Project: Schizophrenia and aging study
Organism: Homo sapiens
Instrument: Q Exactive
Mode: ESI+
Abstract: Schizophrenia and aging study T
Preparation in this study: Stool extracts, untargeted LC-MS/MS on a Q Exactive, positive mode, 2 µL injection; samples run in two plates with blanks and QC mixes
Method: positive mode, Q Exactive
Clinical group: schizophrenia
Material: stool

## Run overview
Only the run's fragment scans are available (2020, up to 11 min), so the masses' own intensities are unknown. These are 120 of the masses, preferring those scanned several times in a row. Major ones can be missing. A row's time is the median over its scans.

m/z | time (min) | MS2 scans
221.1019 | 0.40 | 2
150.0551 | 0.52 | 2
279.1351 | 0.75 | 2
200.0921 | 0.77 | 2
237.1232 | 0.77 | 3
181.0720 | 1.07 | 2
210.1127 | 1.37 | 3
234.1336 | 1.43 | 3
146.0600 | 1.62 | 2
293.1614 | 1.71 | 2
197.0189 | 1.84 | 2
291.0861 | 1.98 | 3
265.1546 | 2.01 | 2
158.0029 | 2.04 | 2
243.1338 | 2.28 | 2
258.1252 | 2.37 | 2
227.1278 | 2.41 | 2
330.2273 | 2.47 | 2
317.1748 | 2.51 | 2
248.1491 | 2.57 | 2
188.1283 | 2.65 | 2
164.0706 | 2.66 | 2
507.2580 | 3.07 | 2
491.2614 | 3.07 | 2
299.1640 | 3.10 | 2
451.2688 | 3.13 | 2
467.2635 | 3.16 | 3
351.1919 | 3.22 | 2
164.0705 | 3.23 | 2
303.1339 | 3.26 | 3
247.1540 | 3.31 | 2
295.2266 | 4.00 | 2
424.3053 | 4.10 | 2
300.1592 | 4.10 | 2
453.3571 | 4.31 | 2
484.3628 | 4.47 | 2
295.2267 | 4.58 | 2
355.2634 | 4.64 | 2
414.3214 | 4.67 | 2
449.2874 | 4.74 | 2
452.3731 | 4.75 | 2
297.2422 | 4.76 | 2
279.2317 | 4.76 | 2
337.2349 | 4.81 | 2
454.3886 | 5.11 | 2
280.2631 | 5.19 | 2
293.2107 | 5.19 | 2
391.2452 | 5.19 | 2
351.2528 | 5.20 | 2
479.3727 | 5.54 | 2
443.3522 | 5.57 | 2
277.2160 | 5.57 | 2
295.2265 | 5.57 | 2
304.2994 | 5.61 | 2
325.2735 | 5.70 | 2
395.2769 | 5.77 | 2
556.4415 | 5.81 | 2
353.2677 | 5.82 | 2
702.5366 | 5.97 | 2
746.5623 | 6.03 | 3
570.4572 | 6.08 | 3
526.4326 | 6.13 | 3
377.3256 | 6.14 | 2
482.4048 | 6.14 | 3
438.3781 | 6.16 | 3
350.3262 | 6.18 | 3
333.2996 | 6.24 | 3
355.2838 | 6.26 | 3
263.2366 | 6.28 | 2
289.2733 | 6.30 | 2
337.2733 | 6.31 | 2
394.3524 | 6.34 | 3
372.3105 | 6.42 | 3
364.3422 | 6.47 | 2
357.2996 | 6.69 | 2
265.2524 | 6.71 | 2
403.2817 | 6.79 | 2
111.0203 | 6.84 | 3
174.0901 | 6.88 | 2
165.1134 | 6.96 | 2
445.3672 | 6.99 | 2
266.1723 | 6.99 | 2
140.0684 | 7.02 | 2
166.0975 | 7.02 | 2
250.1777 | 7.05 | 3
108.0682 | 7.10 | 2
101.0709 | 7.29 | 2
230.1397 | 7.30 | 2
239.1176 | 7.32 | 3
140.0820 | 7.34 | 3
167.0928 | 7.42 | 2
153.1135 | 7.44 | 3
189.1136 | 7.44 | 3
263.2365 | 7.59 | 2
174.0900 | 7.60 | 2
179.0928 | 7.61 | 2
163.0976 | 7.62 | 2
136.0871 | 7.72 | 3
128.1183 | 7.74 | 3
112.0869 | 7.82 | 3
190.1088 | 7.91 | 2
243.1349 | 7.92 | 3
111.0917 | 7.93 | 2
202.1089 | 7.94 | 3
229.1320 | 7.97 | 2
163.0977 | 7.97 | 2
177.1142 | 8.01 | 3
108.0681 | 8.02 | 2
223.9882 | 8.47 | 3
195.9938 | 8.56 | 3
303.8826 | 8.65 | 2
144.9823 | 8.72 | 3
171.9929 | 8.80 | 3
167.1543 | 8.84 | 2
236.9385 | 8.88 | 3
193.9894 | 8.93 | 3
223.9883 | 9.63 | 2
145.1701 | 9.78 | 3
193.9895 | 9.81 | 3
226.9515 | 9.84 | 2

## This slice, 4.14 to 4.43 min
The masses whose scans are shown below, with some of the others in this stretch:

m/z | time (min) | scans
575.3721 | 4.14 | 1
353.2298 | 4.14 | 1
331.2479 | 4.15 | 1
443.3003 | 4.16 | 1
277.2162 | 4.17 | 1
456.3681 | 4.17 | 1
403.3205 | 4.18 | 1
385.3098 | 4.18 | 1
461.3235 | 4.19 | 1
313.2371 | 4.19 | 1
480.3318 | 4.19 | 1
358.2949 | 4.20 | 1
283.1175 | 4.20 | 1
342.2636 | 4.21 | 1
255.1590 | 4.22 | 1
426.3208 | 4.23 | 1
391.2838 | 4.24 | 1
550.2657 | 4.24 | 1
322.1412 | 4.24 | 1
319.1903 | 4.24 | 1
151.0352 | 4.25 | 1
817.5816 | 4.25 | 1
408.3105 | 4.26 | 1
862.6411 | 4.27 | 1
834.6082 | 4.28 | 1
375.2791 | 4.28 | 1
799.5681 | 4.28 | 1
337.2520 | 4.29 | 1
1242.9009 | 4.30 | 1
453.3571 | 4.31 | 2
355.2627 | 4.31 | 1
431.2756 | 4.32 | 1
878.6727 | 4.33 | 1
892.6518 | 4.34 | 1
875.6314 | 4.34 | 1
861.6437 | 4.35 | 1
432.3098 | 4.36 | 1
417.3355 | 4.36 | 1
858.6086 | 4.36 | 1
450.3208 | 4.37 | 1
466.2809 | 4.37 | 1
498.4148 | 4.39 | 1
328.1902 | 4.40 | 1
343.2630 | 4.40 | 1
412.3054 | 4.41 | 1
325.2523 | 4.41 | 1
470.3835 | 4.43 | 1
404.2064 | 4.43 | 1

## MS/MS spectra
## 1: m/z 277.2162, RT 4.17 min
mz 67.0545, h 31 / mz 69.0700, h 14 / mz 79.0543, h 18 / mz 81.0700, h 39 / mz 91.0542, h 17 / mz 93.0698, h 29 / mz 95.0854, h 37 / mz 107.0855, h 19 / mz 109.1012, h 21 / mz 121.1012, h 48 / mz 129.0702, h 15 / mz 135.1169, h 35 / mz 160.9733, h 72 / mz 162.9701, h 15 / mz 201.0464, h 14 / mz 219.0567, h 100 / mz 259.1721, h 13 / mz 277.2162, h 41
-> The ion is C18H29O2+. Estimated probability 1.00.
Assigned peaks:
- 67.0545: C5H7+
- 69.0700: C5H9+
- 79.0543: C6H7+
- 81.0700: C6H9+
- 91.0542: C7H7+
- 93.0698: C7H9+
- 95.0854: C7H11+
- 107.0855: C8H11+
- 109.1012: C8H13+
- 121.1012: C9H13+
- 129.0702: C10H9+
- 135.1169: C10H15+
- 277.2162: C18H29O2+ (precursor)

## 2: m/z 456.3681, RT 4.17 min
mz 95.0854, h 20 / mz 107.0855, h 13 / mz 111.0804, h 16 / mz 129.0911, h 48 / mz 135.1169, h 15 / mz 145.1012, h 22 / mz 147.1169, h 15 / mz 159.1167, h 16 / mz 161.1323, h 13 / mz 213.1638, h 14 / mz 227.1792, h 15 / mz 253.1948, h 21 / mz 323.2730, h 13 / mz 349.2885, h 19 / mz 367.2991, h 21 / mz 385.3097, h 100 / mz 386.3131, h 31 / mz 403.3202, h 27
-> [M+NH4]+ of C26H46O5; a weak lead is CC(O)C(O)CCC(C)C1CCC2C3C(O)CC4CC(O)CCC4(C)C3CC(O)C12C or something close to it. Estimated probability 0.52. Likely class: Steroids and steroid derivatives.
Assigned peaks:
- 95.0854: C7H11+
- 107.0855: C8H11+
- 111.0804: C7H11O+
- 129.0911: C7H13O2+
- 135.1169: C10H15+
- 145.1012: C11H13+
- 147.1169: C11H15+
- 159.1167: C12H15+
- 161.1323: C12H17+
- 213.1638: C16H21+
- 227.1792: C17H23+
- 323.2730: C24H35+
- 367.2991: C26H39O+
- 385.3097: C26H41O2+
- 403.3202: C26H43O3+
Chance of each structure for C26H46O5 [M+NH4]+:
- 22% CC(O)C(O)CCC(C)C1CCC2C3C(O)CC4CC(O)CCC4(C)C3CC(O)C12C
- 13% CC(CCC(O)CCO)C1CCC2C3C(O)CC4CC(O)CCC4(C)C3CC(O)C12C
- 65% not listed

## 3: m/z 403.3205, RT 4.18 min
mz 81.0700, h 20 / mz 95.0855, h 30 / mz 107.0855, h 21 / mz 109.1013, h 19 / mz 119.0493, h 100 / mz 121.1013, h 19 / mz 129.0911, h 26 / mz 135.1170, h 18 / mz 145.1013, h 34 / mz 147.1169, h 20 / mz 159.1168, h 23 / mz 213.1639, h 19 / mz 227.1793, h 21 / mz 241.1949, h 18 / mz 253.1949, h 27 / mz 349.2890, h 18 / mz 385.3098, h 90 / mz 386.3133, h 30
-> Comes out with scan 2, and the two masses fit one molecule, C26H46O5, as [M+NH4]+ there and [M+H-2H2O]+ here. So this ion is probably C26H43O3+.
Assigned peaks:
- 81.0700: C6H9+
- 95.0855: C7H11+
- 107.0855: C8H11+
- 109.1013: C8H13+
- 119.0493: C8H7O+
- 121.1013: C9H13+
- 129.0911: C7H13O2+
- 135.1170: C10H15+
- 145.1013: C11H13+
- 147.1169: C11H15+
- 159.1168: C12H15+
- 213.1639: C16H21+
- 227.1793: C17H23+
- 241.1949: C18H25+
- 349.2890: C26H37+
- 385.3098: C26H41O2+

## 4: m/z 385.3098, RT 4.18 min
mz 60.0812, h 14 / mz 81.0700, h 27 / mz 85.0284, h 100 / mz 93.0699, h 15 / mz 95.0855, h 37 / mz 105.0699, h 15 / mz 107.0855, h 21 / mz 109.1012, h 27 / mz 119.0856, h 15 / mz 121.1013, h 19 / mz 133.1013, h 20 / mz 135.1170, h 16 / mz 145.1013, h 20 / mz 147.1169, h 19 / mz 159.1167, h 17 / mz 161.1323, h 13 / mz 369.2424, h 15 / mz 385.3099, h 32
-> The ion is C26H41O2+. Estimated probability 1.00.
Assigned peaks:
- 81.0700: C6H9+
- 85.0284: C4H5O2+
- 93.0699: C7H9+
- 95.0855: C7H11+
- 105.0699: C8H9+
- 107.0855: C8H11+
- 109.1012: C8H13+
- 119.0856: C9H11+
- 121.1013: C9H13+
- 133.1013: C10H13+
- 135.1170: C10H15+
- 145.1013: C11H13+
- 147.1169: C11H15+
- 159.1167: C12H15+
- 161.1323: C12H17+
- 385.3099: C26H41O2+ (precursor)

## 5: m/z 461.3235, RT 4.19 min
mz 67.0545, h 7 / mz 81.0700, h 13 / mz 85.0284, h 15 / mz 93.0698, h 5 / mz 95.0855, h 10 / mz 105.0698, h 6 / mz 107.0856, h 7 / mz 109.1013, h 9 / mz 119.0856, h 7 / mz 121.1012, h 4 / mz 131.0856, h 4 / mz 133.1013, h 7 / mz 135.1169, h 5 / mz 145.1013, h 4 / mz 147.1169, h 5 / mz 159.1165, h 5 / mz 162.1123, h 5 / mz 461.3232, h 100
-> Comes out with scan 2, and the two masses fit one molecule, C26H46O5, as [M+NH4]+ there and [M+Na]+ here. [M+Na]+ of C26H46O5; a weak lead is CC(O)C(O)CCC(C)C1CCC2C3C(O)CC4CC(O)CCC4(C)C3CC(O)C12C or something close to it. Estimated probability 0.51. Likely class: Steroids and steroid derivatives. This ion alone may not settle the call.
Assigned peaks:
- 67.0545: C5H7+
- 81.0700: C6H9+
- 85.0284: C4H5O2+
- 93.0698: C7H9+
- 95.0855: C7H11+
- 105.0698: C8H9+
- 107.0856: C8H11+
- 109.1013: C8H13+
- 119.0856: C9H11+
- 121.1012: C9H13+
- 131.0856: C10H11+
- 133.1013: C10H13+
- 135.1169: C10H15+
- 145.1013: C11H13+
- 147.1169: C11H15+
- 159.1165: C12H15+
- 461.3232: C26H46NaO5+ (precursor)

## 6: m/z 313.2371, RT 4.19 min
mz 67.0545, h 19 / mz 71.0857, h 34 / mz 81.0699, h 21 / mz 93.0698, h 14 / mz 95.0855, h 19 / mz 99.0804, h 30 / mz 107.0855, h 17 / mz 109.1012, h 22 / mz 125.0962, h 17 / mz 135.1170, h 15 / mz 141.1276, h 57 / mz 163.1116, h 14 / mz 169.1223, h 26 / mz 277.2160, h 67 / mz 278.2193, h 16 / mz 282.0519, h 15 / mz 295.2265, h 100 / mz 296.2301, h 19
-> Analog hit: FA 18:2;O | [M+H]+ | delta +15.9949 | +O. Likely C18H32O4, observed as [M+H]+. The link is tentative.
Assigned peaks:
- 67.0545: C5H7+
- 71.0857: C5H11+
- 81.0699: C6H9+
- 93.0698: C7H9+
- 95.0855: C7H11+
- 99.0804: C6H11O+
- 107.0855: C8H11+
- 109.1012: C8H13+
- 125.0962: C8H13O+
- 135.1170: C10H15+
- 163.1116: C11H15O+
- 169.1223: C10H17O2+
- 277.2160: C18H29O2+
- 295.2265: C18H31O3+

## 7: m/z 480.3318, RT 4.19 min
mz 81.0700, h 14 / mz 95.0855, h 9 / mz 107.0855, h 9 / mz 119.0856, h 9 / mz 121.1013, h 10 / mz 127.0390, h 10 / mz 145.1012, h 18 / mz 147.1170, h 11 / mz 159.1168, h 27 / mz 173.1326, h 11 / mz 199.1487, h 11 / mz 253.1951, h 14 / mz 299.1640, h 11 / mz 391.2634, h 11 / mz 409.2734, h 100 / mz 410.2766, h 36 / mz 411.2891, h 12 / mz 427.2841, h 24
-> C27H46NO6+; most likely C27H42O6 as [M+NH4]+. No structure assigned. Estimated probability 0.85. Likely class: Steroids and steroid derivatives.
Assigned peaks:
- 81.0700: C6H9+
- 95.0855: C7H11+
- 107.0855: C8H11+
- 119.0856: C9H11+
- 121.1013: C9H13+
- 127.0390: C6H7O3+
- 145.1012: C11H13+
- 147.1170: C11H15+
- 159.1168: C12H15+
- 173.1326: C13H17+
- 199.1487: C15H19+
- 253.1951: C19H25+
- 391.2634: C27H35O2+
- 409.2734: C27H37O3+
- 427.2841: C27H39O4+

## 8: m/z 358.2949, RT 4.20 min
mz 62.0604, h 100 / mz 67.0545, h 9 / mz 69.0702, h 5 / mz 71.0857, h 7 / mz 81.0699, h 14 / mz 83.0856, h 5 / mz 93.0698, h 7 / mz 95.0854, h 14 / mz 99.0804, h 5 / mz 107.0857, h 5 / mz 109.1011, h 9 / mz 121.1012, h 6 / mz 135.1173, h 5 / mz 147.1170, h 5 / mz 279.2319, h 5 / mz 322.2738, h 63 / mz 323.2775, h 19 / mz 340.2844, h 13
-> The ion is C20H40NO4+. Estimated probability 0.99. Likely class: Organonitrogen compounds.
Assigned peaks:
- 62.0604: C2H8NO+
- 67.0545: C5H7+
- 69.0702: C5H9+
- 71.0857: C5H11+
- 81.0699: C6H9+
- 83.0856: C6H11+
- 93.0698: C7H9+
- 95.0854: C7H11+
- 99.0804: C6H11O+
- 107.0857: C8H11+
- 109.1011: C8H13+
- 121.1012: C9H13+
- 135.1173: C10H15+
- 147.1170: C11H15+
- 279.2319: C18H31O2+
- 322.2738: C20H36NO2+
- 340.2844: C20H38NO3+

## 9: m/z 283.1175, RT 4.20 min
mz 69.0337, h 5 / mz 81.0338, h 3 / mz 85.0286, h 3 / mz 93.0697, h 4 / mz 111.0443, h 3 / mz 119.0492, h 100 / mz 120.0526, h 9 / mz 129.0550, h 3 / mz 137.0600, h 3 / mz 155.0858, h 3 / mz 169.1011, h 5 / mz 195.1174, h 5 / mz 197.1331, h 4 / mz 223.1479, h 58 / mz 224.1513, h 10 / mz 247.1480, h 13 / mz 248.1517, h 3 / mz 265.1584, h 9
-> Ion formula probably C14H19O6+. Estimated probability 0.84.
Assigned peaks:
- 69.0337: C4H5O+
- 119.0492: C8H7O+
- 169.1011: C13H13+

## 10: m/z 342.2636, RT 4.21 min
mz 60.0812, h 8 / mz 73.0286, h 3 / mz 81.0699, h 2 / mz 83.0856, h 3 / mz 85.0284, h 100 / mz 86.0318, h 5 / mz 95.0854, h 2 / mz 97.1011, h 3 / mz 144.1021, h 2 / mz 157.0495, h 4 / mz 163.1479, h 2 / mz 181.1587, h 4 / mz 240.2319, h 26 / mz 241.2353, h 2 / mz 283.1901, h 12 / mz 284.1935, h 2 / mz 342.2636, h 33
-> acylcarnitine; CAR 12:1; C19H35NO4; [M+H]+. Double-bond position and branching are not determined.
Assigned peaks:
- 60.0812: C3H10N+
- 85.0284: C4H5O2+
- 157.0495: C7H9O4+
- 181.1587: C12H21O+
- 240.2319: C15H30NO+
- 283.1901: C16H27O4+
- 342.2636: C19H36NO4+ (precursor)

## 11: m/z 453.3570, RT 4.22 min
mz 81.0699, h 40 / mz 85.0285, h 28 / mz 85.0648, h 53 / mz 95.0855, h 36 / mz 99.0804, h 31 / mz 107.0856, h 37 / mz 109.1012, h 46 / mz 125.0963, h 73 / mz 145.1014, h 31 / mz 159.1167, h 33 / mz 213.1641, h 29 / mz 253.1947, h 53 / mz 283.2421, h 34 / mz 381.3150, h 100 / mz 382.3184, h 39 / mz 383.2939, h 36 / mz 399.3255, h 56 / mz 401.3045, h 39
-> Formula C27H48O5, ion [M+H]+. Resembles 5beta-Bufol (CC(CCCC(C)(O)CO)C1CCC2C3C(O)CC4CC(O)CCC4(C)C3CC(O)C12C) but not peak for peak; possibly an isomer. Ambiguous: CC(CO)C(O)CCC(C)C1CCC2C3C(O)CC4CC(O)CCC4(C)C3CC(O)C12C fits too. Belongs to Lipids and lipid-like molecules / Steroids and steroid derivatives.
Assigned peaks:
- 95.0855: C7H11+
- 107.0856: C8H11+
- 109.1012: C8H13+
- 145.1014: C11H13+
- 159.1167: C12H15+
- 213.1641: C16H21+
- 381.3150: C27H41O+
- 399.3255: C27H43O2+

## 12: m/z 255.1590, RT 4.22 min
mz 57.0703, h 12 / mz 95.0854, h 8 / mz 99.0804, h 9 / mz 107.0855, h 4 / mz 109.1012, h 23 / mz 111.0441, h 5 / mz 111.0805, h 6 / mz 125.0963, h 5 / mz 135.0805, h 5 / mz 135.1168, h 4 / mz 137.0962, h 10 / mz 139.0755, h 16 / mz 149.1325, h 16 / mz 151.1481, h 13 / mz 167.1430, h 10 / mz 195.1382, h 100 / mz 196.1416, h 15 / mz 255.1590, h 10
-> C14H23O4+; most likely C14H22O4 as [M+H]+. No structure assigned. Estimated probability 0.89.
Assigned peaks:
- 57.0703: C4H9+
- 95.0854: C7H11+
- 99.0804: C6H11O+
- 107.0855: C8H11+
- 109.1012: C8H13+
- 111.0441: C6H7O2+
- 111.0805: C7H11O+
- 125.0963: C8H13O+
- 135.0805: C9H11O+
- 135.1168: C10H15+
- 137.0962: C9H13O+
- 139.0755: C8H11O2+
- 149.1325: C11H17+
- 151.1481: C11H19+
- 167.1430: C11H19O+
- 195.1382: C12H19O2+
- 255.1590: C14H23O4+ (precursor)

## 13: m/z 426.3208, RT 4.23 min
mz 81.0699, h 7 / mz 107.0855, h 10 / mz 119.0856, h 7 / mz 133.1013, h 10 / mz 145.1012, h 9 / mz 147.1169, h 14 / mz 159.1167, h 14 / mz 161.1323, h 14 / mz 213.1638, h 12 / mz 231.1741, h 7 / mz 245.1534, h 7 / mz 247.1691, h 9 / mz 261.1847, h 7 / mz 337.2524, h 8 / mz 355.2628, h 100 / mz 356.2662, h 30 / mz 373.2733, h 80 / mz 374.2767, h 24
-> Neutral formula C24H40O5 ([M+NH4]+); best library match cholic acid, SMILES CC(CCC(=O)O)C1CCC2C3C(O)CC4CC(O)CCC4(C)C3CC(O)C12C. Compound class: Lipids and lipid-like molecules > Steroids and steroid derivatives.
Assigned peaks:
- 81.0699: C6H9+
- 107.0855: C8H11+
- 119.0856: C9H11+
- 133.1013: C10H13+
- 145.1012: C11H13+
- 147.1169: C11H15+
- 159.1167: C12H15+
- 161.1323: C12H17+
- 213.1638: C16H21+
- 337.2524: C24H33O+
- 355.2628: C24H35O2+
- 373.2733: C24H37O3+

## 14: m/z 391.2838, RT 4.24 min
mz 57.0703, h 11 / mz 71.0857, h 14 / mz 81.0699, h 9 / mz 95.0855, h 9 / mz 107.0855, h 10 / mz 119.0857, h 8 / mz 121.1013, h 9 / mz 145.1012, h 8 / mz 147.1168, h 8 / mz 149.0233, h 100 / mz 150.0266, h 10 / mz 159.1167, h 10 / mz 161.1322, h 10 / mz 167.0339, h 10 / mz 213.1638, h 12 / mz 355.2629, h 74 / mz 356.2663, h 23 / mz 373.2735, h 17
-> The ion is C24H39O4+. Estimated probability 1.00. Likely class: Steroids and steroid derivatives.
Assigned peaks:
- 57.0703: C4H9+
- 71.0857: C5H11+
- 81.0699: C6H9+
- 95.0855: C7H11+
- 107.0855: C8H11+
- 119.0857: C9H11+
- 121.1013: C9H13+
- 145.1012: C11H13+
- 147.1168: C11H15+
- 149.0233: C8H5O3+
- 159.1167: C12H15+
- 161.1322: C12H17+
- 167.0339: C8H7O4+
- 213.1638: C16H21+
- 355.2629: C24H35O2+
- 373.2735: C24H37O3+

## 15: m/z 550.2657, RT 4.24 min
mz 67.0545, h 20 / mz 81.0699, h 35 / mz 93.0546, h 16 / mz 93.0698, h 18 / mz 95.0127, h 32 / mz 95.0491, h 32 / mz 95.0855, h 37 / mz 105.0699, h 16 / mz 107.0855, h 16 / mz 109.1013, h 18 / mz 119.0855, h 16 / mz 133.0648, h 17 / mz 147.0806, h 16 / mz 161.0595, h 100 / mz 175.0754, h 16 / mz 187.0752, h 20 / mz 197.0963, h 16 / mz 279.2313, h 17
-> C28H40NO10+; most likely C28H36O10 as [M+NH4]+. No structure assigned. Estimated probability 0.74.
Assigned peaks:
- 67.0545: C5H7+
- 81.0699: C6H9+
- 93.0546: C3H9O3+
- 93.0698: C7H9+
- 95.0127: C5H3O2+
- 95.0491: C6H7O+
- 95.0855: C7H11+
- 105.0699: C8H9+
- 107.0855: C8H11+
- 109.1013: C8H13+
- 119.0855: C9H11+
- 133.0648: C9H9O+
- 147.0806: C10H11O+
- 161.0595: C10H9O2+
- 175.0754: C11H11O2+
- 187.0752: C12H11O2+
- 197.0963: C14H13O+
- 279.2313: C18H31O2+
Chance of each structure for C28H36O10 [M+NH4]+:
- 34% Nomilinic acid, CC(=O)OC(CC(=O)O)C1(C)C(C(C)(C)O)CC(=O)C2(C)C1CCC1(C)C(c3ccoc3)OC(=O)C3OC312
- 3% CC(=O)OC1CC2C(C)(C)OC(=O)CC(O)C2(C)C2C(O)CC3(C)C(c4ccoc4)OC(=O)C4OC43C12C
- 63% not listed

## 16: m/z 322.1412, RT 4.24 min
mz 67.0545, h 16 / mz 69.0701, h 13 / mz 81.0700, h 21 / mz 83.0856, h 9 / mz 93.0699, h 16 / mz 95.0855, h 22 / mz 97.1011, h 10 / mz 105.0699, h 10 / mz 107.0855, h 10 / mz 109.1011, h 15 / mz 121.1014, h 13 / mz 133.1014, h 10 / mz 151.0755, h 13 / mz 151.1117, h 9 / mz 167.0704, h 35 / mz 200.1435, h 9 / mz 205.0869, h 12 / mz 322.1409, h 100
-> C18H21NNaO3+; most likely C18H21NO3 as [M+Na]+. No structure assigned. This ion alone may not settle the call. Estimated probability 0.91.
Assigned peaks:
- 67.0545: C5H7+
- 69.0701: C5H9+
- 81.0700: C6H9+
- 83.0856: C6H11+
- 93.0699: C7H9+
- 95.0855: C7H11+
- 97.1011: C7H13+
- 105.0699: C8H9+
- 107.0855: C8H11+
- 109.1011: C8H13+
- 121.1014: C9H13+
- 133.1014: C10H13+
- 151.0755: C9H11O2+
- 151.1117: C10H15O+
- 167.0704: C9H11O3+
- 200.1435: C14H18N+
- 205.0869: C12H13O3+
- 322.1409: C18H21NNaO3+ (precursor)

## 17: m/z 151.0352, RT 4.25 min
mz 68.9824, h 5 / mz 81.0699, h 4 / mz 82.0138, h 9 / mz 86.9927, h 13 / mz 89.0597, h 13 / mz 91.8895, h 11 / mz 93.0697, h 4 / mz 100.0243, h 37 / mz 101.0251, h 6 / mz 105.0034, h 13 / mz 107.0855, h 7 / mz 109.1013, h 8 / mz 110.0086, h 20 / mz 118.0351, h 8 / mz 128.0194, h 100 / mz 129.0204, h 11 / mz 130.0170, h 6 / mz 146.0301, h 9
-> Reads as magnesium adduct ion (MgC5H7N2O2+). Estimated probability 0.79.

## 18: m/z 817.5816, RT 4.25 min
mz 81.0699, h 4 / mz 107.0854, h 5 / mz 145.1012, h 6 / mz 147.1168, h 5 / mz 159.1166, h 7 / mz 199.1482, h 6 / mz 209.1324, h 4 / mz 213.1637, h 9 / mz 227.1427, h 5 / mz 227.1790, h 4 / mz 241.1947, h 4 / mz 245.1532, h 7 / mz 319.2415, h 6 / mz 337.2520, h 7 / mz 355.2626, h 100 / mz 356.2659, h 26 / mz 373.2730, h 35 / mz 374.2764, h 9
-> The ion is C48H81O10+. Estimated probability 1.00. Likely class: Steroids and steroid derivatives.
Assigned peaks:
- 107.0854: C8H11+
- 145.1012: C11H13+
- 147.1168: C11H15+
- 159.1166: C12H15+
- 199.1482: C15H19+
- 209.1324: C16H17+
- 213.1637: C16H21+
- 227.1427: C16H19O+
- 227.1790: C17H23+
- 245.1532: C16H21O2+
- 319.2415: C24H31+
- 337.2520: C24H33O+
- 355.2626: C24H35O2+
- 373.2730: C24H37O3+

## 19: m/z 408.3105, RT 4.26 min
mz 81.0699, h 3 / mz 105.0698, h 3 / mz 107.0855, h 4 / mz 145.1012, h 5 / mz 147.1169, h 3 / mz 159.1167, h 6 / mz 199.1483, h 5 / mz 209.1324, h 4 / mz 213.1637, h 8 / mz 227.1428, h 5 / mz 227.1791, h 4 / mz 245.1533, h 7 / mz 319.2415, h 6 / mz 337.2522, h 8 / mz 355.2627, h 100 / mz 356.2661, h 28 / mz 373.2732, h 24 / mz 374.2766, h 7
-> [M+NH4]+ of C24H38O4; a weak lead is 7alpha-hydroxy-3-oxo-5beta-cholan-24-oate, CC(CCC(=O)O)C1CCC2C3C(O)CC4CC(=O)CCC4(C)C3CCC12C or something close to it. Estimated probability 0.68. Likely class: Steroids and steroid derivatives.
Assigned peaks:
- 145.1012: C11H13+
- 159.1167: C12H15+
- 199.1483: C15H19+
- 209.1324: C16H17+
- 213.1637: C16H21+
- 319.2415: C24H31+
- 337.2522: C24H33O+
- 355.2627: C24H35O2+
- 373.2732: C24H37O3+

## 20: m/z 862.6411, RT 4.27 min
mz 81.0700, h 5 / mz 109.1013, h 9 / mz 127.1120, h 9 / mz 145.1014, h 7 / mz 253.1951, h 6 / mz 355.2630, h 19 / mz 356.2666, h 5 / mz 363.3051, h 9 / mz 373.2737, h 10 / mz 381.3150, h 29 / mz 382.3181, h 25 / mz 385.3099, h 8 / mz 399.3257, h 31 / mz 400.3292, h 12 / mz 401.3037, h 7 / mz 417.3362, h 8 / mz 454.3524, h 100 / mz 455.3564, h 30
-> Small ions: 145.1014 C11H13+, 127.1120 C8H15O+, 109.1013 C8H13+, 81.0700 C6H9+.

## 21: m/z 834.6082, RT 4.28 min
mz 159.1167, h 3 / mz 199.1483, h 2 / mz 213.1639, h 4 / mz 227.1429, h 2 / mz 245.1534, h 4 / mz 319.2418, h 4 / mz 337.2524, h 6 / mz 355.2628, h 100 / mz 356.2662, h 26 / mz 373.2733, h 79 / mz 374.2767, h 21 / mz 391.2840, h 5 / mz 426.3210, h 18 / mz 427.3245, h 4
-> The ion is C48H84NO10+. Estimated probability 0.95.
Assigned peaks:
- 319.2418: C24H31+
- 337.2524: C24H33O+
- 355.2628: C24H35O2+
- 373.2733: C24H37O3+
- 391.2840: C24H39O4+
- 426.3210: C24H44NO5+

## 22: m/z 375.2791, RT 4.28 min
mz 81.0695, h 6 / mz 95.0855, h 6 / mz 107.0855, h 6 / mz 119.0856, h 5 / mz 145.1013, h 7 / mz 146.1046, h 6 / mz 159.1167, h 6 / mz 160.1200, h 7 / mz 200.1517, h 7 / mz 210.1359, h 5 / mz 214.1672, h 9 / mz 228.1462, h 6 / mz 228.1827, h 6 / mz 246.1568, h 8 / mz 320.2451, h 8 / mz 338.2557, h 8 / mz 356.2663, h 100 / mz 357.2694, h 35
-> Small ions: 159.1167 C12H15+, 145.1013 C11H13+, 119.0856 C9H11+, 107.0855 C8H11+, 95.0855 C7H11+, 81.0695 C6H9+.

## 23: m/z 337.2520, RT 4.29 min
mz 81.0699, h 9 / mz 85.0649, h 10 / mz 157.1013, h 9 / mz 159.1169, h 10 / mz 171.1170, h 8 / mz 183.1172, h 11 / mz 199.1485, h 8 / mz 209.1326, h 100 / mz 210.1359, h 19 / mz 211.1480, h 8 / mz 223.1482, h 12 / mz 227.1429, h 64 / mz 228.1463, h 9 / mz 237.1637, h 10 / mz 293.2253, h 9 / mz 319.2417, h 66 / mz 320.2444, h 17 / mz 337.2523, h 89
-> Ion formula probably C24H33O+. Estimated probability 0.84.
Assigned peaks:
- 81.0699: C6H9+
- 85.0649: C5H9O+
- 157.1013: C12H13+
- 159.1169: C12H15+
- 171.1170: C13H15+
- 183.1172: C14H15+
- 199.1485: C15H19+
- 209.1326: C16H17+
- 211.1480: C16H19+
- 223.1482: C17H19+
- 227.1429: C16H19O+
- 237.1637: C18H21+
- 319.2417: C24H31+
- 337.2523: C24H33O+ (precursor)

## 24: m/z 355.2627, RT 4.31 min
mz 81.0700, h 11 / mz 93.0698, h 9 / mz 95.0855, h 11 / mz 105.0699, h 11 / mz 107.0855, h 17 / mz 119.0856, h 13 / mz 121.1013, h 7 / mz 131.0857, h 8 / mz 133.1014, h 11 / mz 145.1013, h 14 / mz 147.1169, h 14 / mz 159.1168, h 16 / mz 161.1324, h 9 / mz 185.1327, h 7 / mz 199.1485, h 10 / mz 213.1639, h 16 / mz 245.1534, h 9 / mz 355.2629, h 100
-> The ion is C24H35O2+. Estimated probability 1.00. Likely class: Steroids and steroid derivatives. May be an in-source fragment.
Assigned peaks:
- 81.0700: C6H9+
- 93.0698: C7H9+
- 95.0855: C7H11+
- 105.0699: C8H9+
- 107.0855: C8H11+
- 119.0856: C9H11+
- 121.1013: C9H13+
- 131.0857: C10H11+
- 133.1014: C10H13+
- 145.1013: C11H13+
- 147.1169: C11H15+
- 159.1168: C12H15+
- 161.1324: C12H17+
- 185.1327: C14H17+
- 199.1485: C15H19+
- 213.1639: C16H21+
- 245.1534: C16H21O2+
- 355.2629: C24H35O2+ (precursor)

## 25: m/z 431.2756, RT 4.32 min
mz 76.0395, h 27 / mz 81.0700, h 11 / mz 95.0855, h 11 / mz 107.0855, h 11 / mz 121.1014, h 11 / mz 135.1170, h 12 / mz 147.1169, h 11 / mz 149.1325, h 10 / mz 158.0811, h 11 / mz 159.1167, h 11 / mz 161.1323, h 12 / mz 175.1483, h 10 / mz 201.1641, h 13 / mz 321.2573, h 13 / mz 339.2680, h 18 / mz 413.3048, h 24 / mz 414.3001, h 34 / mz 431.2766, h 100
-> Ion formula probably C24H40NaO5+. Estimated probability 0.89.
Assigned peaks:
- 81.0700: C6H9+
- 95.0855: C7H11+
- 107.0855: C8H11+
- 121.1014: C9H13+
- 135.1170: C10H15+
- 147.1169: C11H15+
- 149.1325: C11H17+
- 159.1167: C12H15+
- 161.1323: C12H17+
- 175.1483: C13H19+
- 201.1641: C15H21+
- 339.2680: C24H35O+
- 431.2766: C24H40NaO5+ (precursor)

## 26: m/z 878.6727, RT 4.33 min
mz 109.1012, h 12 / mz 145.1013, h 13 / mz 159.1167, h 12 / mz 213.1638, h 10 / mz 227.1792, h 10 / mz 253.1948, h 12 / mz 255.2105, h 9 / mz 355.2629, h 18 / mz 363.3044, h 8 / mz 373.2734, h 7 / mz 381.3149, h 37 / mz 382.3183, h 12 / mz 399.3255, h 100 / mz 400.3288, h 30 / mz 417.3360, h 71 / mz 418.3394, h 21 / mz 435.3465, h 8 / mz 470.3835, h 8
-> Small ions: 159.1167 C12H15+, 145.1013 C11H13+, 109.1012 C8H13+.

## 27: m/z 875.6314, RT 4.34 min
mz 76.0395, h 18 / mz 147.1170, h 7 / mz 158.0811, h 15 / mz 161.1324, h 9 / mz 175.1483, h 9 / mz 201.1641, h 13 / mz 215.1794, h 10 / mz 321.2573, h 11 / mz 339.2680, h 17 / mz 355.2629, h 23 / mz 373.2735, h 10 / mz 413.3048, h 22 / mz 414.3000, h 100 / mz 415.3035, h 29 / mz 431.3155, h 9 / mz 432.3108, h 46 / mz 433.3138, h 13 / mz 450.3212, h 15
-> Small ions: 161.1324 C12H17+, 158.0811 C7H12NO3+, 147.1170 C11H15+, 76.0395 C2H6NO2+.

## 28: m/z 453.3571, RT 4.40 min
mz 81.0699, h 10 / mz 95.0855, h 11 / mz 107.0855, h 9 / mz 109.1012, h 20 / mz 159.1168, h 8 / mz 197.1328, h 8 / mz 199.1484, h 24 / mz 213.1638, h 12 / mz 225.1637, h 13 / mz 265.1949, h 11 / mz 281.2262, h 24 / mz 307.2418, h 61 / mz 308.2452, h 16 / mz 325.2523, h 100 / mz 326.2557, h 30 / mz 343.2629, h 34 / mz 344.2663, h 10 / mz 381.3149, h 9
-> The ion is C27H49O5+. Much of the strong signal is not assigned to this ion.

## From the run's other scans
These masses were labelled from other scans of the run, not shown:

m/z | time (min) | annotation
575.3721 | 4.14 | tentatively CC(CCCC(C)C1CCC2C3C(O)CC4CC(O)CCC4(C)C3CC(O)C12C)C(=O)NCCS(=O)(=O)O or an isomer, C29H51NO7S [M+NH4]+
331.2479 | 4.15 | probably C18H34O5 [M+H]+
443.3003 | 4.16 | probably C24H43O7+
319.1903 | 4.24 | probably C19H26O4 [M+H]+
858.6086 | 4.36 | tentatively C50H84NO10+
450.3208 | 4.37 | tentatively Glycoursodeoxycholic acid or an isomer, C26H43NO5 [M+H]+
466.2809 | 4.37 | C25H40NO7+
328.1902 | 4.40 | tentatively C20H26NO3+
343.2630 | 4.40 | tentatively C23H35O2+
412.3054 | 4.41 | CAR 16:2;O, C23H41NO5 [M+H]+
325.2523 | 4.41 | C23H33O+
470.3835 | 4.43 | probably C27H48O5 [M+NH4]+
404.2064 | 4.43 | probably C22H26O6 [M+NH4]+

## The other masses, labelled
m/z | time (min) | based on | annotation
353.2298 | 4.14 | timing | probably [M+Na]+ of the molecule that gives 331.2479 (C18H34O5)
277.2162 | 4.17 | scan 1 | C18H29O2+
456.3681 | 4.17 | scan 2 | tentatively CC(O)C(O)CCC(C)C1CCC2C3C(O)CC4CC(O)CCC4(C)C3CC(O)C12C or an isomer, C26H46O5 [M+NH4]+
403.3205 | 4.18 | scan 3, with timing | probably [M+H-2H2O]+ of the molecule that gives 456.3681 (C26H46O5)
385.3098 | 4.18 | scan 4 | C26H41O2+
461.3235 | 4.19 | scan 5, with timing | probably [M+Na]+ of the molecule that gives 456.3681 (C26H46O5)
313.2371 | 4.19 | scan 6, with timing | probably [M+H-H2O]+ of the molecule that gives 331.2479 (C18H34O5)
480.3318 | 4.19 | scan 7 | probably C27H42O6 [M+NH4]+
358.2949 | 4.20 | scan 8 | C20H40NO4+
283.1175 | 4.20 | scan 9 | tentatively C14H19O6+
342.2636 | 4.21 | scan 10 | CAR 12:1, C19H35NO4 [M+H]+
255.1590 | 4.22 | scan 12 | probably C14H22O4 [M+H]+
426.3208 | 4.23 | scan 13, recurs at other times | putatively cholic acid, C24H40O5 [M+NH4]+ (perhaps background, or a peak's tail)
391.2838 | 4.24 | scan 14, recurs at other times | C24H39O4+ (perhaps background, or a peak's tail)
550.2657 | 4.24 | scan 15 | probably C28H36O10 [M+NH4]+
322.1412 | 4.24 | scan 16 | probably C18H21NO3 [M+Na]+
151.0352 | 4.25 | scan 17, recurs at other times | probably a magnesium adduct ion (perhaps background, or a peak's tail)
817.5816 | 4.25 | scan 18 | C48H81O10+
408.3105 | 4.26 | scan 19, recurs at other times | tentatively 7alpha-hydroxy-3-oxo-5beta-cholan-24-oate or an isomer, C24H38O4 [M+NH4]+ (perhaps background, or a peak's tail)
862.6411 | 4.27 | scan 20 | unassigned
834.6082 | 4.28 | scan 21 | C48H84NO10+
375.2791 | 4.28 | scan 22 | unassigned
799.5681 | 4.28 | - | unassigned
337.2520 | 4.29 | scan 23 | tentatively C24H33O+
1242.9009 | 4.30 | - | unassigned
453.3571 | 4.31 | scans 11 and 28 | tentatively 5beta-Bufol or an isomer, C27H48O5 [M+H]+
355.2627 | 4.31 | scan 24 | C24H35O2+
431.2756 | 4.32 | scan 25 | tentatively C24H40NaO5+
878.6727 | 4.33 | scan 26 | unassigned
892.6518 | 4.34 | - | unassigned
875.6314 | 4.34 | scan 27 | unassigned
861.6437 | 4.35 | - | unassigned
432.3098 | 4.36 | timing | probably [M+H-H2O]+ of the molecule that gives 450.3208 (tentatively Glycoursodeoxycholic acid or an isomer)
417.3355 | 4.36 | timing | probably [M+H-2H2O]+ of the molecule that gives 453.3571 (tentatively 5beta-Bufol or an isomer)
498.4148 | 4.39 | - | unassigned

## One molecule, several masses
- At 4.15 min, 3 masses probably come from one molecule, C18H34O5: 331.2479 [M+H]+, 353.2298 [M+Na]+ and 313.2371 [M+H-H2O]+.
- At 4.17 min, 3 masses probably come from one molecule, tentatively CC(O)C(O)CCC(C)C1CCC2C3C(O)CC4CC(O)CCC4(C)C3CC(O)C12C or an isomer (C26H46O5): 456.3681 [M+NH4]+, 461.3235 [M+Na]+ and 403.3205 [M+H-2H2O]+.
- At 4.31 min, 2 masses probably come from one molecule, tentatively 5beta-Bufol or an isomer (C27H48O5): 453.3571 [M+H]+ and 417.3355 [M+H-2H2O]+.
- At 4.37 min, 2 masses probably come from one molecule, tentatively Glycoursodeoxycholic acid or an isomer (C26H43NO5): 450.3208 [M+H]+ and 432.3098 [M+H-H2O]+.